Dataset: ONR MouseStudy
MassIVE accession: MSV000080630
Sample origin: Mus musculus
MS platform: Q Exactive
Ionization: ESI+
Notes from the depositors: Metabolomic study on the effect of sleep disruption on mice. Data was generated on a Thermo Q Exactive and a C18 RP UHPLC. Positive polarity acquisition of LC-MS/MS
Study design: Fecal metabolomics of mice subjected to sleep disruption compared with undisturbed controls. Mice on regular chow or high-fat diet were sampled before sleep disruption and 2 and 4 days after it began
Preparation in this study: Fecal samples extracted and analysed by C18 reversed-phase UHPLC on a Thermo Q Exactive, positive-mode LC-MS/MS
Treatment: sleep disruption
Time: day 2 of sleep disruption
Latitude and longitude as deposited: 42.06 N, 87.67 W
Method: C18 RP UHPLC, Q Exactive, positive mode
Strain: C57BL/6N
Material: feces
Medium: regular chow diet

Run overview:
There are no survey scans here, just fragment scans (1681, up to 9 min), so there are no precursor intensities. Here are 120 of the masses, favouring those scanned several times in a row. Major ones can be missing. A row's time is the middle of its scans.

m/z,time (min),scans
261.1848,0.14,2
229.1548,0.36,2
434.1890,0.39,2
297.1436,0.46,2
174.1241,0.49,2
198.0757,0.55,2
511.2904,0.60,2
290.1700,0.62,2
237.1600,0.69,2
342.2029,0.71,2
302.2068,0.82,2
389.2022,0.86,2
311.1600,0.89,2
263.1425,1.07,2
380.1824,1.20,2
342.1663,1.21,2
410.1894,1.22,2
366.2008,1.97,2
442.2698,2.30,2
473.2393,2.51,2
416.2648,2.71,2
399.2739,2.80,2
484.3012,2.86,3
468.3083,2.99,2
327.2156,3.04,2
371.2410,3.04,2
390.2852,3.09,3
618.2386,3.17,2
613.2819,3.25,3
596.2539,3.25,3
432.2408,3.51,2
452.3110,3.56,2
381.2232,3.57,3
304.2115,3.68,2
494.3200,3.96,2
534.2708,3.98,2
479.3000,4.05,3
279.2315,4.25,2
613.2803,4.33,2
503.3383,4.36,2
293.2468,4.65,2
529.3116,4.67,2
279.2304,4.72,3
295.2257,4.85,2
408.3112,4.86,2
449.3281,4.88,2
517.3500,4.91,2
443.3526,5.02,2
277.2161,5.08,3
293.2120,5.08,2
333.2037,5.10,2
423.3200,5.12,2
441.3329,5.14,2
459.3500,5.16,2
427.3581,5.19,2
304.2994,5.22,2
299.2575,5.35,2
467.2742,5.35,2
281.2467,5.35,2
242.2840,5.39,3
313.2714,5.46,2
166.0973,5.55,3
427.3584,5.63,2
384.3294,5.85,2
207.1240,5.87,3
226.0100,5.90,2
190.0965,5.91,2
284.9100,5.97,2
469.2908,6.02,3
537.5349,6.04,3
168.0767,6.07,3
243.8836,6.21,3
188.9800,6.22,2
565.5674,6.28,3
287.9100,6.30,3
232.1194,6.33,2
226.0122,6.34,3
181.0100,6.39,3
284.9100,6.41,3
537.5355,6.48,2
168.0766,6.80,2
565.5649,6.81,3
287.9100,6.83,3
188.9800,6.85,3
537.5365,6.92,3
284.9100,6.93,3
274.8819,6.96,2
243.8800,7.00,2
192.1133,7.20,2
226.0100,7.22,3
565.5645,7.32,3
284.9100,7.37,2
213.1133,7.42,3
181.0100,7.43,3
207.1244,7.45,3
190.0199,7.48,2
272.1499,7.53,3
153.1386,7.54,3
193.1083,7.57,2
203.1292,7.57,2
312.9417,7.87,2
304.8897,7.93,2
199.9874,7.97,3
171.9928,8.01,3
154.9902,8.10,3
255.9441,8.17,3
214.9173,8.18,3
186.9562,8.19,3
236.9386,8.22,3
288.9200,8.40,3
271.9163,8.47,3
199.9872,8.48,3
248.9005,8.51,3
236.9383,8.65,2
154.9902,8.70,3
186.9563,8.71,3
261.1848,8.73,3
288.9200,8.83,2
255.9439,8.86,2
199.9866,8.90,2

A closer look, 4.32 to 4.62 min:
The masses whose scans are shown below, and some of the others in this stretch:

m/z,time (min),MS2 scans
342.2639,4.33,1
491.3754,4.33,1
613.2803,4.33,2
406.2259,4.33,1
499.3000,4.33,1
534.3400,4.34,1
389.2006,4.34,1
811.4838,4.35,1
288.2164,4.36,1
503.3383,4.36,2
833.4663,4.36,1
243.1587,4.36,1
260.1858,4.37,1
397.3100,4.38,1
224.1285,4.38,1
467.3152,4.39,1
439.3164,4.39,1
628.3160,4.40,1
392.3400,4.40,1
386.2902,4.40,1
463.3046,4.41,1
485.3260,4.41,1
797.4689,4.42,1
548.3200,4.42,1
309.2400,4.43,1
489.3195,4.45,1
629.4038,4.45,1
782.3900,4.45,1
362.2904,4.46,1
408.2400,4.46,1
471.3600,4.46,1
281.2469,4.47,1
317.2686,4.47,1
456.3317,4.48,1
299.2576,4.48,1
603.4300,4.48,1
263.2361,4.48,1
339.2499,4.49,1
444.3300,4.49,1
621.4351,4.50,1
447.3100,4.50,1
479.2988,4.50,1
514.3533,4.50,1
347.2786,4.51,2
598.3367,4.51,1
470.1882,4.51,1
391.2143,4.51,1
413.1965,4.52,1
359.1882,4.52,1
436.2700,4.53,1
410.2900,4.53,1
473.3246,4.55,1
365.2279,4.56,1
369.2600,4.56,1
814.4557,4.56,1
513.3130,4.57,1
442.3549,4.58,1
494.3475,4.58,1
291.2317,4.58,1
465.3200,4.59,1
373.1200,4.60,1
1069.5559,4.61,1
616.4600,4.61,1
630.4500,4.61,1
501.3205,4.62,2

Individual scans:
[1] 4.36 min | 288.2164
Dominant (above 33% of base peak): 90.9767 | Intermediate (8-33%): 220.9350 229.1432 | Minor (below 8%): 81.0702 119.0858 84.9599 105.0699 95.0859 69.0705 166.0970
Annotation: Ion formula probably C15H30NO4+. This scan alone may not settle the call. Much of the strong signal is not assigned to this ion.

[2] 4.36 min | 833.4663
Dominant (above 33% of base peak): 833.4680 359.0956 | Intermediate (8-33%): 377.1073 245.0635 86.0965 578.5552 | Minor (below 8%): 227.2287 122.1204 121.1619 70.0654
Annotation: Small ions: 86.0965 C5H12N+, 70.0654 C4H8N+. Commonly read as 86.0965 (leucine or isoleucine immonium), 70.0654 (proline immonium), though other structures fit. No formula scored well. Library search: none.

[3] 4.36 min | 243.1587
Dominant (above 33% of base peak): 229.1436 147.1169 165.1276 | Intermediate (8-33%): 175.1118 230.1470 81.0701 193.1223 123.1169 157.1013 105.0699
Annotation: Tentatively the lipid FA 12:2;O2 methyl ester (C13H22O4, [M+H]+).
Peak formulas, by exact mass:
- 229.1436: C12H21O4+ loss of CH2
- 193.1223: C12H17O2+
- 175.1118: C12H15O+
- 165.1276: C11H17O+ loss of C2H6O3
- 157.1013: C12H13+
- 147.1169: C11H15+
- 123.1169: C9H15+ loss of C4H8O4
- 105.0699: C8H9+
- 81.0701: C6H9+ loss of C7H14O4

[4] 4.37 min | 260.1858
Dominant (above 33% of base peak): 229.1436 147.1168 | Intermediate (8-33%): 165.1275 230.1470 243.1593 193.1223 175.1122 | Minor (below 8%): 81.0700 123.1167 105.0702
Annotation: Comes out with scan 3, and the two masses fit one molecule, C13H22O4, as [M+H]+ there and [M+NH4]+ here. That would make the ion C13H26NO4+.
Peak formulas, by exact mass:
- 243.1593: C13H23O4+ loss of NH3
- 229.1436: C12H21O4+ loss of CH5N
- 193.1223: C12H17O2+
- 175.1122: C12H15O+
- 165.1275: C11H17O+
- 147.1168: C11H15+
- 123.1167: C9H15+ loss of C4H11NO4
- 105.0702: C8H9+
- 81.0700: C6H9+ loss of C7H17NO4

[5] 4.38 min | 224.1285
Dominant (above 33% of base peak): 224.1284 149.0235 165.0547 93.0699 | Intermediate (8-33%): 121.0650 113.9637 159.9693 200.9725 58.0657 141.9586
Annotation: Ion formula probably C12H18NO3+.

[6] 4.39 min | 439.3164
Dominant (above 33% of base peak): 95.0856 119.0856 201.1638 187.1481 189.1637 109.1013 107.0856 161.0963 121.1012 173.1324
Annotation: Ion formula C29H43O3+; adduct and structure open.
Peak formulas, by exact mass:
- 201.1638: C15H21+
- 189.1637: C14H21+
- 187.1481: C14H19+
- 173.1324: C13H17+
- 161.0963: C11H13O+
- 121.1012: C9H13+
- 119.0856: C9H11+
- 109.1013: C8H13+
- 107.0856: C8H11+
- 95.0856: C7H11+

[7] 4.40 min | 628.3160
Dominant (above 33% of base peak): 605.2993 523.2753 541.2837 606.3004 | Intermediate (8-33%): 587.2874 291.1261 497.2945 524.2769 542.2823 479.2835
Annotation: No formula scored well. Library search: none.

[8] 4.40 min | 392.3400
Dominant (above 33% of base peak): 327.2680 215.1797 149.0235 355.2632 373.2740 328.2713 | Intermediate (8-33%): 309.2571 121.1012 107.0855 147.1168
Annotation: Small ions: 147.1168 C11H15+, 121.1012 C9H13+, 107.0855 C8H11+. No formula scored well. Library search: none.

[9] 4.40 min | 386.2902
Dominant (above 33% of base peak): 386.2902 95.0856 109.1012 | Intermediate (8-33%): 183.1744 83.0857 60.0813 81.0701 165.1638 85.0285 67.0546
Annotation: Likely formula C21H39NO5 ([M+H]+, ion C21H40NO5+).
Peak formulas, by exact mass:
- 386.2902: C21H40NO5+ precursor
- 183.1744: C12H23O+
- 165.1638: C12H21+
- 109.1012: C8H13+
- 95.0856: C7H11+
- 85.0285: C4H5O2+
- 83.0857: C6H11+
- 81.0701: C6H9+
- 67.0546: C5H7+
- 60.0813: C3H10N+

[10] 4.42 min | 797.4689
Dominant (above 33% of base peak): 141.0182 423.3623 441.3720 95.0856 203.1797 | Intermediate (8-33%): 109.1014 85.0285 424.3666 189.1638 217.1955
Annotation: Tentatively Soyasaponin III, CC1(C)CC(O)C2(C)CCC3(C)C(=CCC4C5(C)CCC(OC6OC(C(=O)O)C(O)C(O)C6OC6OC(CO)C(O)C(O)C6O)C(C)(CO)C5CCC43C)C2C1 or a related isomer (C42H68O14, [M+H]+).
Ranked candidates for C42H68O14 [M+H]+:
- Soyasaponin III, CC1(C)CC(O)C2(C)CCC3(C)C(=CCC4C5(C)CCC(OC6OC(C(=O)O)C(O)C(O)C6OC6OC(CO)C(O)C(O)C6O)C(C)(CO)C5CCC43C)C2C1 0.29
- none of these 0.71
Peak formulas, by exact mass:
- 441.3720: C30H49O2+
- 423.3623: C30H47O+
- 217.1955: C16H25+
- 203.1797: C15H23+
- 189.1638: C14H21+
- 141.0182: C6H5O4+
- 109.1014: C8H13+
- 95.0856: C7H11+
- 85.0285: C4H5O2+

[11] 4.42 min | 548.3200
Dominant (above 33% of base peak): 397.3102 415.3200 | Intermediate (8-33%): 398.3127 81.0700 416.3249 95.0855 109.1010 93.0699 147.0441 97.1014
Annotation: Likely formula C27H46O8S ([M+NH4]+, ion C27H50NO8S+).

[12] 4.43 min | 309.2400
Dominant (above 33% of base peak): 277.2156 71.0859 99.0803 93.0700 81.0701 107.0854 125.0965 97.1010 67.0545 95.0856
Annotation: Likely the lipid FA 18:3;O methyl ester (C19H32O3, [M+H]+).
Peak formulas, by exact mass:
- 277.2156: C18H29O2+ loss of CH4O
- 125.0965: C8H13O+ loss of C11H20O2
- 107.0854: C8H11+
- 99.0803: C6H11O+
- 97.1010: C7H13+
- 95.0856: C7H11+
- 93.0700: C7H9+
- 81.0701: C6H9+
- 71.0859: C5H11+
- 67.0545: C5H7+

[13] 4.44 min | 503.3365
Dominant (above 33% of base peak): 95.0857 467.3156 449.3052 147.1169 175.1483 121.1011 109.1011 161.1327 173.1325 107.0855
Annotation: Likely formula C30H46O6 ([M+H]+, ion C30H47O6+).
Peak formulas, by exact mass:
- 467.3156: C30H43O4+ loss of 2 H2O
- 449.3052: C30H41O3+ loss of 3 H2O
- 175.1483: C13H19+
- 173.1325: C13H17+
- 161.1327: C12H17+
- 147.1169: C11H15+
- 121.1011: C9H13+
- 109.1011: C8H13+
- 107.0855: C8H11+
- 95.0857: C7H11+

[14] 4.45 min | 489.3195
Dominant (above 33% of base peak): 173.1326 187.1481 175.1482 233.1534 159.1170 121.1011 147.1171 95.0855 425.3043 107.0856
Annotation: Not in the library, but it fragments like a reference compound (CC1CCC2(C(=O)O)CCC3(C)C(=CCC4C5(C)C(O)C(O)C(O)C(C)(C)C5CCC43C)C2C1(C)O) offset by -16.0313 = -CH4. Formula C29H44O6, [M+H]+. The scaffold is a hypothesis.
Peak formulas, by exact mass:
- 425.3043: C28H41O3+ loss of CH2O2 + H2O
- 187.1481: C14H19+
- 175.1482: C13H19+
- 173.1326: C13H17+
- 159.1170: C12H15+
- 147.1171: C11H15+
- 121.1011: C9H13+
- 107.0856: C8H11+
- 95.0855: C7H11+

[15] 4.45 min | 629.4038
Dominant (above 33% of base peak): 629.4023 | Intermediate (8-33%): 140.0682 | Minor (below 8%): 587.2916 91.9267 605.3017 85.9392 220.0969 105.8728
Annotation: Ion formula probably C37H57O8+. This scan alone may not settle the call.

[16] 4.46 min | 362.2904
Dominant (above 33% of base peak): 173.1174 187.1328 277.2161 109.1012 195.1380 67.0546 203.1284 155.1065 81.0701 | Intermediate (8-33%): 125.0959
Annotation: Likely formula C19H36O5 ([M+NH4]+, ion C19H40NO5+). Likely class: Fatty Acyls.
Peak formulas, by exact mass:
- 277.2161: C18H29O2+
- 203.1284: C10H19O4+ loss of C9H21NO
- 195.1380: C12H19O2+
- 187.1328: C10H19O3+ loss of C9H21NO2
- 173.1174: C9H17O3+ loss of C10H23NO2
- 155.1065: C9H15O2+
- 125.0959: C8H13O+
- 109.1012: C8H13+
- 81.0701: C6H9+
- 67.0546: C5H7+

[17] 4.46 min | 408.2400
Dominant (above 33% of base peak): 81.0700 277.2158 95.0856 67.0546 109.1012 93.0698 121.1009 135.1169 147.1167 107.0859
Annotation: Likely formula C19H34O6S ([M+NH4]+, ion C19H38NO6S+).
Peak formulas, by exact mass:
- 277.2158: C18H29O2+
- 147.1167: C11H15+
- 135.1169: C10H15+
- 121.1009: C9H13+
- 109.1012: C8H13+
- 107.0859: C8H11+
- 95.0856: C7H11+
- 93.0698: C7H9+
- 81.0700: C6H9+
- 67.0546: C5H7+

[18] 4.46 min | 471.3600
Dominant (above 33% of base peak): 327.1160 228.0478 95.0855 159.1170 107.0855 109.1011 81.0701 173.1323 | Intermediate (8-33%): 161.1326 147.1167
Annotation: Small ions: 173.1323 C13H17+, 161.1326 C12H17+, 159.1170 C12H15+, 147.1167 C11H15+, 109.1011 C8H13+, 107.0855 C8H11+, 95.0855 C7H11+, 81.0701 C6H9+. No formula scored well. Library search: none.

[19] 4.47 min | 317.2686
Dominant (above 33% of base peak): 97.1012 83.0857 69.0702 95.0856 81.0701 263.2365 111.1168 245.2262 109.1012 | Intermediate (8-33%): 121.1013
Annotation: Level 3: related to the [M+H]+ ion of 8-hydroxy-8-(3-octyloxiran-2-yl)octanoic acid, CCCCCCCCC1OC1C(O)CCCCCCC(=O)O, with +H2 (+2.0157 Da). Formula C18H36O4, [M+H]+. The formula is firmer than the structure.
Peak formulas, by exact mass:
- 263.2365: C18H31O+ loss of 3 H2O
- 245.2262: C18H29+
- 121.1013: C9H13+
- 111.1168: C8H15+
- 109.1012: C8H13+
- 97.1012: C7H13+
- 95.0856: C7H11+
- 83.0857: C6H11+
- 81.0701: C6H9+

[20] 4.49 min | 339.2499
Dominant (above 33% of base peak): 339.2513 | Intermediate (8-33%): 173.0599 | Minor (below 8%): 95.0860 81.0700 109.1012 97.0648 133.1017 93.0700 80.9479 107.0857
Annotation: Comes out with scan 19, and together they fit one molecule, C18H36O4, as [M+H]+ there and [M+Na]+ here. Without that clue: Ion formula probably C20H35O4+. This scan alone may not settle the call.
Peak formulas, by exact mass:
- 339.2513: C20H35O4+ precursor
- 133.1017: C10H13+
- 109.1012: C8H13+
- 107.0857: C8H11+
- 97.0648: C6H9O+
- 95.0860: C7H11+
- 93.0700: C7H9+
- 81.0700: C6H9+

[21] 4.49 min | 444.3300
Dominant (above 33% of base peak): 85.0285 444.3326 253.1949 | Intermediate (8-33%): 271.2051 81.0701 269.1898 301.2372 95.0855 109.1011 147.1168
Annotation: Lipid: CAR 17:1;O2 (C24H45NO6, [M+H]+).
Peak formulas, by exact mass:
- 444.3326: C24H46NO6+ precursor
- 301.2372: C17H33O4+ loss of C7H13NO2
- 147.1168: C11H15+
- 109.1011: C8H13+
- 95.0855: C7H11+
- 85.0285: C4H5O2+
- 81.0701: C6H9+

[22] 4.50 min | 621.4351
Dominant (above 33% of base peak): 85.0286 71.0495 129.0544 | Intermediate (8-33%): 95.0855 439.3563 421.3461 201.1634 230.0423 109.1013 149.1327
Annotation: Small ions: 149.1327 C11H17+, 109.1013 C8H13+, 95.0855 C7H11+, 85.0286 C4H5O2+. No formula scored well. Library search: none.

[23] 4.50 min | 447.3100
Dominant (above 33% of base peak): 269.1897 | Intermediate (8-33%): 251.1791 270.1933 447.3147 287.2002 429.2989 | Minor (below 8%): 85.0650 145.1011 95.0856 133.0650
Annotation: Likely formula C27H42O5 ([M+H]+, ion C27H43O5+). Likely class: Steroids and steroid derivatives.
Peak formulas, by exact mass:
- 447.3147: C27H43O5+ precursor
- 429.2989: C27H41O4+ loss of H2O
- 287.2002: C19H27O2+ loss of C8H16O3
- 269.1897: C19H25O+ loss of C8H18O4
- 145.1011: C11H13+
- 133.0650: C9H9O+
- 95.0856: C7H11+
- 85.0650: C5H9O+

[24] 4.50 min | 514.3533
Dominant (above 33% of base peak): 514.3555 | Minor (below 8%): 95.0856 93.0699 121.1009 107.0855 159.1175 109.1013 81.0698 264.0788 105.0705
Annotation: Ion formula probably C31H48NO5+. This scan alone may not settle the call.
Peak formulas, by exact mass:
- 514.3555: C31H48NO5+ precursor
- 264.0788: C17H12O3+•
- 159.1175: C12H15+
- 121.1009: C9H13+
- 109.1013: C8H13+
- 107.0855: C8H11+
- 105.0705: C8H9+
- 95.0856: C7H11+
- 93.0699: C7H9+
- 81.0698: C6H9+

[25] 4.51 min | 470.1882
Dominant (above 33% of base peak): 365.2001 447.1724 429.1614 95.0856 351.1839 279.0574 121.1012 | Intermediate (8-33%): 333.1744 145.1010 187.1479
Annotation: Small ions: 145.1010 C11H13+, 121.1012 C9H13+, 95.0856 C7H11+. No formula scored well. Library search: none.

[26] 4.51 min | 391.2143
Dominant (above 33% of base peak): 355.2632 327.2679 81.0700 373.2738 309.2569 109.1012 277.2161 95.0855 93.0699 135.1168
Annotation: Elutes with scan 17, and together they fit one molecule, C19H34O6S, as [M+NH4]+ there and [M+H]+ here. So this ion is probably C19H35O6S+.
Peak formulas, by exact mass:
- 277.2161: C18H29O2+
- 135.1168: C10H15+
- 109.1012: C8H13+
- 95.0855: C7H11+
- 93.0699: C7H9+
- 81.0700: C6H9+

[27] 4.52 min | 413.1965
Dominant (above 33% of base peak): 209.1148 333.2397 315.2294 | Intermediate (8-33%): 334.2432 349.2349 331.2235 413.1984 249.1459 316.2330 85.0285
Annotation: Appears at about the same time as scan 17, and together they fit one molecule, C19H34O6S, as [M+NH4]+ there and [M+Na]+ here. That would make the ion C19H34NaO6S+.
Peak formulas, by exact mass:
- 413.1984: C19H34NaO6S+ precursor
- 349.2349: C19H34NaO4+ loss of O2S
- 333.2397: C19H34NaO3+ loss of SO3
- 331.2235: C19H32NaO3+ loss of H2O3S
- 315.2294: C19H32NaO2+ loss of H2O4S
- 249.1459: C13H22NaO3+ loss of C6H12O3S
- 209.1148: C10H18NaO3+
- 85.0285: C4H5O2+

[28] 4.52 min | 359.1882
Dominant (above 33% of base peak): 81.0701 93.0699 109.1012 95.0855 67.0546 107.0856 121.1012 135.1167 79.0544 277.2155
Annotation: Small ions: 135.1167 C10H15+, 121.1012 C9H13+, 109.1012 C8H13+, 107.0856 C8H11+, 95.0855 C7H11+, 93.0699 C7H9+, 81.0701 C6H9+, 79.0544 C6H7+, 67.0546 C5H7+. Candidate ion formulas, none certain: C18H31O5S+, score 0.26. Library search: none.

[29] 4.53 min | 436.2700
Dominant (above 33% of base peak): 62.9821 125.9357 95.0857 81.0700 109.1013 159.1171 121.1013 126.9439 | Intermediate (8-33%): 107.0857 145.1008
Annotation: Small ions: 159.1171 C12H15+, 145.1008 C11H13+, 121.1013 C9H13+, 109.1013 C8H13+, 107.0857 C8H11+, 95.0857 C7H11+, 81.0700 C6H9+. No formula scored well. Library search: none.

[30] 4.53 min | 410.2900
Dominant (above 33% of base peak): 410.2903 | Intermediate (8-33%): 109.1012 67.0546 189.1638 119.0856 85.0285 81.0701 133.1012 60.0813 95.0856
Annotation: acylcarnitine; CAR 16:3;O; C23H39NO5; [M+H]+.
Peak formulas, by exact mass:
- 410.2903: C23H40NO5+ precursor
- 189.1638: C14H21+
- 133.1012: C10H13+
- 119.0856: C9H11+
- 109.1012: C8H13+
- 95.0856: C7H11+
- 85.0285: C4H5O2+
- 81.0701: C6H9+
- 67.0546: C5H7+
- 60.0813: C3H10N+

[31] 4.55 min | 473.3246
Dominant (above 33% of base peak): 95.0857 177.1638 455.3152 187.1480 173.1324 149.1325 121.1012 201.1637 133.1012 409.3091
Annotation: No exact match. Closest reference: Platanic acid, CC(=O)C1CCC2(C(=O)O)CCC3(C)C(CCC4C5(C)CCC(O)C(C)(C)C5CCC43C)C12 ([M+H]+ 459.3469), shifted by +13.9793 (+O -H2). That gives C29H44O5 ([M+H]+). Suggests CH2 oxidized to a carbonyl. The link is tentative.
Peak formulas, by exact mass:
- 455.3152: C29H43O4+ loss of H2O
- 409.3091: C28H41O2+ loss of CH2O2 + H2O
- 201.1637: C15H21+
- 187.1480: C14H19+
- 177.1638: C13H21+
- 173.1324: C13H17+
- 149.1325: C11H17+
- 133.1012: C10H13+
- 121.1012: C9H13+
- 95.0857: C7H11+

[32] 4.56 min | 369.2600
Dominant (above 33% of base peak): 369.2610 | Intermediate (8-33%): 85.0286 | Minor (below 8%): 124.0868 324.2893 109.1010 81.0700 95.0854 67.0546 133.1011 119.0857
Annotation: Ion formula probably C19H38NaO5+. This scan alone may not settle the call.
Peak formulas, by exact mass:
- 369.2610: C19H38NaO5+ precursor
- 133.1011: C10H13+
- 119.0857: C9H11+
- 109.1010: C8H13+
- 95.0854: C7H11+
- 85.0286: C4H5O2+
- 81.0700: C6H9+
- 67.0546: C5H7+

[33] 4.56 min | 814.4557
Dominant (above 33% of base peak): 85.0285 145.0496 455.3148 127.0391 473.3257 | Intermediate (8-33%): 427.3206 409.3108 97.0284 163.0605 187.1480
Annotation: Ion formula probably C41H68NO15+.
Peak formulas, by exact mass:
- 473.3257: C29H45O5+
- 455.3148: C29H43O4+
- 427.3206: C28H43O3+
- 409.3108: C28H41O2+
- 187.1480: C14H19+
- 163.0605: C6H11O5+
- 145.0496: C6H9O4+
- 127.0391: C6H7O3+
- 97.0284: C5H5O2+
- 85.0285: C4H5O2+

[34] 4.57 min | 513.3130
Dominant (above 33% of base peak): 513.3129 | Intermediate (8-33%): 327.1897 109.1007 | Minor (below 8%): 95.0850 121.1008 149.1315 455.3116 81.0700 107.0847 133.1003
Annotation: Small ions: 121.1008 C9H13+, 109.1007 C8H13+, 95.0850 C7H11+, 81.0700 C6H9+. No formula scored well. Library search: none.

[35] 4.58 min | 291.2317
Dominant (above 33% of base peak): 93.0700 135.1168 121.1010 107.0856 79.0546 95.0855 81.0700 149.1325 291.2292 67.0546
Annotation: Ion formula C19H31O2+; adduct and structure open. Likely class: Fatty Acyls.
Peak formulas, by exact mass:
- 291.2292: C19H31O2+ precursor
- 149.1325: C11H17+ loss of C8H14O2
- 135.1168: C10H15+ loss of C9H16O2
- 121.1010: C9H13+ loss of C10H18O2
- 107.0856: C8H11+ loss of C11H20O2
- 95.0855: C7H11+ loss of C12H20O2
- 93.0700: C7H9+ loss of C12H22O2
- 81.0700: C6H9+
- 79.0546: C6H7+
- 67.0546: C5H7+

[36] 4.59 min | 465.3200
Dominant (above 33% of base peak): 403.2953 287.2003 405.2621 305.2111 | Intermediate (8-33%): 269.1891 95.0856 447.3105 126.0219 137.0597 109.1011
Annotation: Ion formula probably C27H45O6+. This ion alone may not settle the call.
Peak formulas, by exact mass:
- 447.3105: C27H43O5+ loss of H2O
- 405.2621: C24H37O5+ loss of C3H8O
- 305.2111: C19H29O3+ loss of C8H16O3
- 287.2003: C19H27O2+ loss of C8H18O4
- 137.0597: C8H9O2+
- 109.1011: C8H13+
- 95.0856: C7H11+

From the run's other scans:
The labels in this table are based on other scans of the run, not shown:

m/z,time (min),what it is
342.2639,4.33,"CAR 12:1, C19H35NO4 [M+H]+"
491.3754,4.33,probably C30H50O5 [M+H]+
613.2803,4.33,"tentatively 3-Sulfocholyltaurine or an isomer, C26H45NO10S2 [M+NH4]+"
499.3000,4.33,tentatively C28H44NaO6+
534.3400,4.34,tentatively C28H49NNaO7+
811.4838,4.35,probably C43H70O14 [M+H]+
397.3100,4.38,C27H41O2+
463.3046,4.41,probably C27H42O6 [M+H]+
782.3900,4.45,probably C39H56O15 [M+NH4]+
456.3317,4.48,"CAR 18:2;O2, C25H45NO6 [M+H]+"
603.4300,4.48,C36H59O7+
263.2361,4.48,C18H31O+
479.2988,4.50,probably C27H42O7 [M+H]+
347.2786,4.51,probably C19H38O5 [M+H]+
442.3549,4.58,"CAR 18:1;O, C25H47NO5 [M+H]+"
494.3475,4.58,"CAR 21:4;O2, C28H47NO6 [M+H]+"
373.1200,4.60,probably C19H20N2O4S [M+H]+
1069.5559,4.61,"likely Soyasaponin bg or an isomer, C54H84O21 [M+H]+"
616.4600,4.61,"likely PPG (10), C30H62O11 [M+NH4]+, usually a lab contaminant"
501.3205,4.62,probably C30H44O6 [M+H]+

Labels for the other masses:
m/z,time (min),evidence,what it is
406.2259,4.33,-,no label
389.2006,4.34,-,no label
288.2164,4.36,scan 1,tentatively C15H30NO4+ (the spectrum may be mixed)
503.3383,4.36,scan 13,probably C30H46O6 [M+H]+
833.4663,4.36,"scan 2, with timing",probably [M+Na]+ of the molecule that gives 811.4838 (C43H70O14)
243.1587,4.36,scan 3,"tentatively FA 12:2;O2 methyl ester, C13H22O4 [M+H]+"
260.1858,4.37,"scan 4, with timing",probably [M+NH4]+ of the molecule that gives 243.1587 (tentatively FA 12:2;O2 methyl ester)
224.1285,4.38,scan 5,tentatively C12H18NO3+
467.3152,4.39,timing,probably [M+H-2H2O]+ of the molecule that gives 503.3383 (C30H46O6)
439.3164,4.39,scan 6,C29H43O3+
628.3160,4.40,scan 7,no label
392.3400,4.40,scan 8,no label
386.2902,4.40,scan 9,probably C21H39NO5 [M+H]+
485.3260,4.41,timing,probably [M+H-H2O]+ of the molecule that gives 503.3383 (C30H46O6)
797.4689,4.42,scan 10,"tentatively Soyasaponin III or an isomer, C42H68O14 [M+H]+"
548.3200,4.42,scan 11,probably C27H46O8S [M+NH4]+
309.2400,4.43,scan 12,"likely FA 18:3;O methyl ester, C19H32O3 [M+H]+"
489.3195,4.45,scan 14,probably C29H44O6 [M+H]+
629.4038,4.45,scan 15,tentatively C37H57O8+
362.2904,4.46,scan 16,probably C19H36O5 [M+NH4]+
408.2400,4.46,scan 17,probably C19H34O6S [M+NH4]+
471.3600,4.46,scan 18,no label
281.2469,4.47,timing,probably [M+H-2H2O]+ of the molecule that gives 317.2686 (C18H36O4)
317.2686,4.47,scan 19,probably C18H36O4 [M+H]+
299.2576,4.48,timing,probably [M+H-H2O]+ of the molecule that gives 317.2686 (C18H36O4)
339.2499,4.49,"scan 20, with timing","tentatively C20H35O4+, though it may just be [M+Na]+ of the molecule that gives 317.2686 (C18H36O4)"
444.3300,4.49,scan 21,"CAR 17:1;O2, C24H45NO6 [M+H]+"
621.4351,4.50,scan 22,no label
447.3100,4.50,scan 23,probably C27H42O5 [M+H]+
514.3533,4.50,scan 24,tentatively C31H48NO5+
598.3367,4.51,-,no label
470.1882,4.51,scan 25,no label
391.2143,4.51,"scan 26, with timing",probably [M+H]+ of the molecule that gives 408.2400 (C19H34O6S)
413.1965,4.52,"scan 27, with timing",probably [M+Na]+ of the molecule that gives 408.2400 (C19H34O6S)
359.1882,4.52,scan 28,no label
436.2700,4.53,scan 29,no label
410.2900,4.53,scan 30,"CAR 16:3;O, C23H39NO5 [M+H]+"
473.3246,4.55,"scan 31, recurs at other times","probably C29H44O5 [M+H]+ (perhaps background, or a peak's tail)"
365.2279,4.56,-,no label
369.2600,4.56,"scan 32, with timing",probably [M+Na]+ of the molecule that gives 347.2786 (C19H38O5)
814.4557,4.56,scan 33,tentatively C41H68NO15+
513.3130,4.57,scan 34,no label
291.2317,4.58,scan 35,C19H31O2+
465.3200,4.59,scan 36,tentatively C27H45O6+
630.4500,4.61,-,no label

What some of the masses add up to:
- At 4.35 min, 2 masses probably come from one molecule, C43H70O14: 811.4838 [M+H]+ and 833.4663 [M+Na]+.
- At 4.36 min, 3 masses probably come from one molecule, C30H46O6: 503.3383 [M+H]+, 485.3260 [M+H-H2O]+ and 467.3152 [M+H-2H2O]+.
- At 4.36 min, 2 masses probably come from one molecule, tentatively FA 12:2;O2 methyl ester (C13H22O4): 243.1587 [M+H]+ and 260.1858 [M+NH4]+.
- At 4.46 min, 3 masses probably come from one molecule, C19H34O6S: 408.2400 [M+NH4]+, 391.2143 [M+H]+ and 413.1965 [M+Na]+.
- At 4.47 min, 3 masses probably come from one molecule, C18H36O4: 317.2686 [M+H]+, 299.2576 [M+H-H2O]+ and 281.2469 [M+H-2H2O]+.
- At 4.51 min, 2 masses probably come from one molecule, C19H38O5: 347.2786 [M+H]+ and 369.2600 [M+Na]+.